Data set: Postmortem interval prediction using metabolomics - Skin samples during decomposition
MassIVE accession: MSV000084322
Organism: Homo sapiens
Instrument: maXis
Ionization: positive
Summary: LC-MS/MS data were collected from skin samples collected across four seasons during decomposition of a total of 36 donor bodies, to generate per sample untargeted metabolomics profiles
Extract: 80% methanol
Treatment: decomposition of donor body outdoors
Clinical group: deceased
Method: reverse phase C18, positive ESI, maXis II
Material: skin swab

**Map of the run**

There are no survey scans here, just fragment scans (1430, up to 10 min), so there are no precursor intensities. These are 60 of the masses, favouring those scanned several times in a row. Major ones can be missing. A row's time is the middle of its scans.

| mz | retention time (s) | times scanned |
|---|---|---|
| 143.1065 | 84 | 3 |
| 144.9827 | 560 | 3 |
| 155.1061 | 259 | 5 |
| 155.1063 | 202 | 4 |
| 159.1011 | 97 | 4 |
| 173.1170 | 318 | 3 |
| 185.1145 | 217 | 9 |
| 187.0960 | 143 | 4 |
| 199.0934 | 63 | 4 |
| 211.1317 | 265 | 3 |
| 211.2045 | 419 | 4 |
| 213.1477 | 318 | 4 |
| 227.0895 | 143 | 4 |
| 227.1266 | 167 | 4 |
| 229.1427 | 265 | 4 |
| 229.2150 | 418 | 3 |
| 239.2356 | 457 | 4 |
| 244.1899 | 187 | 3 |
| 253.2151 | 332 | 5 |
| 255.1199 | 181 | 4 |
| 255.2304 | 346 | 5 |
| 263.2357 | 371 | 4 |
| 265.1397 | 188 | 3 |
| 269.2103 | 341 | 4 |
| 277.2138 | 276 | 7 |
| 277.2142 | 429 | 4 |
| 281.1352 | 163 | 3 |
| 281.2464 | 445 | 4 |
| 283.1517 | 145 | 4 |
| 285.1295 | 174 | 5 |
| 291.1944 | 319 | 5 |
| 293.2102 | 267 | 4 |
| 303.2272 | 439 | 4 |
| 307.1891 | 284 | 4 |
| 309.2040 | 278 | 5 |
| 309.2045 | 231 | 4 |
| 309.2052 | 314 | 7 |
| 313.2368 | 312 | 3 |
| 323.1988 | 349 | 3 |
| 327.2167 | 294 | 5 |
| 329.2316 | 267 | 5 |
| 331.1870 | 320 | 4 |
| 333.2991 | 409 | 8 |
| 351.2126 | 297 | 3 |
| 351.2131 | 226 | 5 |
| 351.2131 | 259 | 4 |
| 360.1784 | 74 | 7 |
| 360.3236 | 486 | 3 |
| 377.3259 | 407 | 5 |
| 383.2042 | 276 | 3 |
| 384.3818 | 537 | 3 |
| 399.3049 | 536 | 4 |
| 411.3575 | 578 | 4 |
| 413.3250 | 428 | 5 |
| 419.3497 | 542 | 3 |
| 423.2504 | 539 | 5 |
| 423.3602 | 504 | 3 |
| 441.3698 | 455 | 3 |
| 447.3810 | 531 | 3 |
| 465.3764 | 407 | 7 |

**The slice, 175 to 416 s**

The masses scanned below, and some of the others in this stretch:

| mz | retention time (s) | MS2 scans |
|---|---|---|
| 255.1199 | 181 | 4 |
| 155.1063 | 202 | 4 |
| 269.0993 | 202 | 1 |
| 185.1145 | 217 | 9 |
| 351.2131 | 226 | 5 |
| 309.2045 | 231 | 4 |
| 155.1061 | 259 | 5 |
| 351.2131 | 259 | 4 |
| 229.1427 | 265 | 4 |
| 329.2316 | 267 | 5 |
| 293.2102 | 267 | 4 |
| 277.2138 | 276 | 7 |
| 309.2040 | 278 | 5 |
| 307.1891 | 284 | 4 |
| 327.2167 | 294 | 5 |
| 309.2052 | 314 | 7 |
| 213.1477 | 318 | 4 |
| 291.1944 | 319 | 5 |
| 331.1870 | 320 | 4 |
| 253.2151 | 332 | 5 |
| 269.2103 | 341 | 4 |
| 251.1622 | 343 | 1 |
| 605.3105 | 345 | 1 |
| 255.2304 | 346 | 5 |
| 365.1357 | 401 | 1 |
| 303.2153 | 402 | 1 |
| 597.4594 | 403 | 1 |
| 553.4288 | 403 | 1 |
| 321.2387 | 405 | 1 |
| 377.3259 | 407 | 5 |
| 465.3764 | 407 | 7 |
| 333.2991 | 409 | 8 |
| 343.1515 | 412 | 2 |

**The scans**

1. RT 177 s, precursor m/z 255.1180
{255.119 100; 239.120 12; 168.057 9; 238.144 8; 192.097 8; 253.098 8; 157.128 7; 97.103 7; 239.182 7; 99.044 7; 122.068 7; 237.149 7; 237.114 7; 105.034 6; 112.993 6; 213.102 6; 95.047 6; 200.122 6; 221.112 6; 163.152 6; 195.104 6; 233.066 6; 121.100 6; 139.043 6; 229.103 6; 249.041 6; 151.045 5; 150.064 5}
Best ion formula, uncertain: C11H20NaO5+. This ion alone may not settle the call.

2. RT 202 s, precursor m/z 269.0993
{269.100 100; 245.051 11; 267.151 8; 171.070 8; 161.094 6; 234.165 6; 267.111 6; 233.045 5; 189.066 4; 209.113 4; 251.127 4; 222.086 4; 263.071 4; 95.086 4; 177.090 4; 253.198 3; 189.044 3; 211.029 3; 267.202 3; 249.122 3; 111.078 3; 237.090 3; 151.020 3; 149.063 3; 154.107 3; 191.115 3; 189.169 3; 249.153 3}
Small ions: 95.086 C7H11+.

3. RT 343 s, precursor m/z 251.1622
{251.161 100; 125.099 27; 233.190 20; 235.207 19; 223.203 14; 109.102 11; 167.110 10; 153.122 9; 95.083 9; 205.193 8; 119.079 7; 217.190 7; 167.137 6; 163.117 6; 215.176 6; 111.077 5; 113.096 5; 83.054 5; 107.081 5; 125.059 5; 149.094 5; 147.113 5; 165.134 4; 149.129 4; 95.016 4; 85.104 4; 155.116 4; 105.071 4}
Small ions: 109.102 C8H13+.

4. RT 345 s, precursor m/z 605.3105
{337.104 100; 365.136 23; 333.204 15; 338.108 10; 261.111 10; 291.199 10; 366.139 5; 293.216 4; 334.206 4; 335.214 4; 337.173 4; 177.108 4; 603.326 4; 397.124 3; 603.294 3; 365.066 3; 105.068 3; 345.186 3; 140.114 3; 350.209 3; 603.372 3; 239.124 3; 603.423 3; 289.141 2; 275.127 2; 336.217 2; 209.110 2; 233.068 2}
Best ion formula, uncertain: C36H45O8+.
Fragment ions: 365.136 C22H21O5+ | 337.104 C20H17O5+ | 333.204 C20H29O4+ | 291.199 C18H27O3+ | 261.111 C15H17O4+

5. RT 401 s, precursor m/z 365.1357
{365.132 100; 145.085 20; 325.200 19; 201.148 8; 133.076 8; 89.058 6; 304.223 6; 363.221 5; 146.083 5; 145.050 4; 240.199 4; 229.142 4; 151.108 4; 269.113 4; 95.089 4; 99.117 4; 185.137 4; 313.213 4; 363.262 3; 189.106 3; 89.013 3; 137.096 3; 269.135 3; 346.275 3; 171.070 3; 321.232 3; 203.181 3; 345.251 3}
The ion is C20H22NaO5+. This ion alone may not settle the call.

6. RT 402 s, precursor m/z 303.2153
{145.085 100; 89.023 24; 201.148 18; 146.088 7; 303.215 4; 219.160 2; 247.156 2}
[M+H]+ of C16H30O5, probably dibutyl 2-butoxybutanedioate, CCCCOC(=O)CC(OCCCC)C(=O)OCCCC.
Fragment ions: 303.215 C16H31O5+ precursor | 201.148 C11H21O3+ | 145.085 C7H13O3+ | 89.023 C3H5O3+
Chance of each structure for C16H30O5 [M+H]+: dibutyl 2-butoxybutanedioate, CCCCOC(=O)CC(OCCCC)C(=O)OCCCC, p=72% | bis(2-methylpropyl) 2-(2-methylpropoxy)butanedioate, CC(C)COC(=O)CC(OCC(C)C)C(=O)OCC(C)C, p=3% | other, p=25%

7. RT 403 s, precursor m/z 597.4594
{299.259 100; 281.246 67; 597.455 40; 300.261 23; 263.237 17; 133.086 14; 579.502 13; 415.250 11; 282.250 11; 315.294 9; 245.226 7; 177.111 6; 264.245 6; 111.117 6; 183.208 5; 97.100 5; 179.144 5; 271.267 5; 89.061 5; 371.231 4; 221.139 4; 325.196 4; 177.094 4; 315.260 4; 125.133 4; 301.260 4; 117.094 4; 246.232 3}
Best ion formula, uncertain: C31H65O10+.
Fragment ions: 597.455 C31H65O10+ precursor | 415.250 C18H39O10+ | 371.231 C16H35O9+ | 299.259 C18H35O3+ | 281.246 C18H33O2+ | 263.237 C18H31O+ | 245.226 C18H29+ | 179.144 C12H19O+ | 177.111 C8H17O4+ | 133.086 C6H13O3+ | 111.117 C8H15+ | 97.100 C7H13+ | 89.061 C4H9O2+

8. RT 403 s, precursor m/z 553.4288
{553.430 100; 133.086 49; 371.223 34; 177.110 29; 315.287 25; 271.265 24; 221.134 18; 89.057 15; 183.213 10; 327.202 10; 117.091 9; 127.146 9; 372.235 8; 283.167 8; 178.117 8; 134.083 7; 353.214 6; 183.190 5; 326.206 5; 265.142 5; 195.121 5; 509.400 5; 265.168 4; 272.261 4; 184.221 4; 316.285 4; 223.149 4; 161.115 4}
Best ion formula, uncertain: C29H61O9+.
Fragment ions: 553.430 C29H61O9+ precursor | 509.400 C27H57O8+ | 353.214 C16H33O8+ | 327.202 C14H31O8+ | 315.287 C19H39O3+ | 271.265 C17H35O2+ | 265.142 C15H21O4+ | 223.149 C17H19+ | 221.134 C17H17+ | 195.121 C8H19O5+ | 183.213 C13H27+ | 133.086 C6H13O3+ | 117.091 C6H13O2+
Chance of each structure for C29H60O9 [M+H]+: CCCCCCCCCCCCCOCCOCCOCCOCCOCCOCCOCCOCCO, p=13% | CC(C)CCCCCCCCCCOCCOCCOCCOCCOCCOCCOCCOCCO, p=6% | other, p=81%

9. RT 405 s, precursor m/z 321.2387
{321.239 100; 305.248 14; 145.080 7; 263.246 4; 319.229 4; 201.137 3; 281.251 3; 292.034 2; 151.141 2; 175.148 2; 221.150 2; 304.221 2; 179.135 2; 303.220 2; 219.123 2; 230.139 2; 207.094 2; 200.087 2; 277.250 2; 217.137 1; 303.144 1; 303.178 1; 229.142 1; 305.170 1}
The ion is C18H34NaO3+. This ion alone may not settle the call.

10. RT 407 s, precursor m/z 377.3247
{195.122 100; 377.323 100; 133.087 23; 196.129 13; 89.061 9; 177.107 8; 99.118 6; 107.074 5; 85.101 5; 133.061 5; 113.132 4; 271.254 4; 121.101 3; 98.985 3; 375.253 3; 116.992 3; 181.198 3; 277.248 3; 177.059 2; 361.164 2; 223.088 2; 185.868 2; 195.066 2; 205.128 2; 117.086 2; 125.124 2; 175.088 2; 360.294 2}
[M+H]+ of C21H44O5; a weak lead is 2-[2-[2-(2-tridecoxyethoxy)ethoxy]ethoxy]ethanol, CCCCCCCCCCCCCOCCOCCOCCOCCO or something close to it. Likely class: Organooxygen compounds.
Fragment ions: 377.323 C21H45O5+ precursor | 195.122 C8H19O5+ | 113.132 C8H17+ | 99.118 C7H15+ | 85.101 C6H13+

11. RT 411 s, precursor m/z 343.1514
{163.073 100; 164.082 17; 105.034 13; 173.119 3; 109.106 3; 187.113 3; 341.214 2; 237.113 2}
The ion is C20H23O5+. A better scan would help confirm this. Some main peaks are unassigned, so the spectrum may be mixed.

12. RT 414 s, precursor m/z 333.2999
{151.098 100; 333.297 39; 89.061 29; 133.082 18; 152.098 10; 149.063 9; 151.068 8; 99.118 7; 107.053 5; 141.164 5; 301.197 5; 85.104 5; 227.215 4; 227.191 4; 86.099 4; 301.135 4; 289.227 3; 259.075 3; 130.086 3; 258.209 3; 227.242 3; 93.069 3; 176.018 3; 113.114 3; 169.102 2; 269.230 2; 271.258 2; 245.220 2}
Ion C19H41O4+, likely [M+H]+ of C19H40O4; structure open. A better scan would help confirm this.
Fragment ions: 333.297 C19H41O4+ precursor | 151.098 C6H15O4+ | 141.164 C10H21+ | 99.118 C7H15+
Chance of each structure for C19H40O4 [M+H]+: 2-[2-(2-tridecoxyethoxy)ethoxy]ethanol, CCCCCCCCCCCCCOCCOCCOCCO, p=31% | 2-[2-(2-tridecan-5-yloxyethoxy)ethoxy]ethanol, CCCCCCCCC(CCCC)OCCOCCOCCO, p=4% | 2-[2-(2-tridecan-6-yloxyethoxy)ethoxy]ethanol, CCCCCCCC(CCCCC)OCCOCCOCCO, p=3% | 2-[2-[2-(2-pentyloctoxy)ethoxy]ethoxy]ethanol, CCCCCCC(CCCCC)COCCOCCOCCO, p=3% | other, p=59%

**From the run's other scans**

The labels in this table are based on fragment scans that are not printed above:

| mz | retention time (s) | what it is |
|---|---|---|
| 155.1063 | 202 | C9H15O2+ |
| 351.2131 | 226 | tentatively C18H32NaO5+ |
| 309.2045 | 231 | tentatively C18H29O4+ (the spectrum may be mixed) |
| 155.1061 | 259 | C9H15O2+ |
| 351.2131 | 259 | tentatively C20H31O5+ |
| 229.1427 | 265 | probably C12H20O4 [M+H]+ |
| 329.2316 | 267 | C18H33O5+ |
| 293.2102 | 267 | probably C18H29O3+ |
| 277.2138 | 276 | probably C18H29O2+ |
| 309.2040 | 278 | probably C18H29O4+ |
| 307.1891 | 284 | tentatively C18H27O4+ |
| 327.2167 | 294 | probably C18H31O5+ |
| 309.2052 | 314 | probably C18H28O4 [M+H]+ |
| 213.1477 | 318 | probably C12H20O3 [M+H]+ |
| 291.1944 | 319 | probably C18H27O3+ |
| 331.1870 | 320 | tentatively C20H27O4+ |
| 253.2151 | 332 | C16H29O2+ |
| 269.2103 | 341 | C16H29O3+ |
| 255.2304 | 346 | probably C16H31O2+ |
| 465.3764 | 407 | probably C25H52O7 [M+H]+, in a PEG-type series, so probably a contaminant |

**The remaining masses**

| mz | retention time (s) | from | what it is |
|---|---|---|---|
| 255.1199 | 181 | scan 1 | tentatively C11H20NaO5+ |
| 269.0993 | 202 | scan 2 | unassigned |
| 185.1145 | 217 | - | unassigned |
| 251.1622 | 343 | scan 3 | unassigned |
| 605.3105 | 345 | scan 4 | tentatively C36H45O8+ |
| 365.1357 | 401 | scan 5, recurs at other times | probably C20H22NaO5+ (perhaps background, or a peak's tail) |
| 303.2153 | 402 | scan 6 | likely dibutyl 2-butoxybutanedioate, C16H30O5 [M+H]+, usually a lab contaminant |
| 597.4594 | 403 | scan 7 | tentatively C31H65O10+, in a PEG-type series, so probably a contaminant |
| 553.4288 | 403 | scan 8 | tentatively C29H61O9+, in a PEG-type series, so probably a contaminant |
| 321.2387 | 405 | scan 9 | probably C18H34NaO3+ |
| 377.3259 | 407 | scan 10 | tentatively 2-[2-[2-(2-tridecoxyethoxy)ethoxy]ethoxy]ethanol or an isomer, C21H44O5 [M+H]+, usually a lab contaminant |
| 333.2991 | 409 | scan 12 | probably C19H40O4 [M+H]+, in a PEG-type series, so probably a contaminant |
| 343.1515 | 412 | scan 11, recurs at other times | probably C20H23O5+ (the spectrum may be mixed) (perhaps background, or a peak's tail) |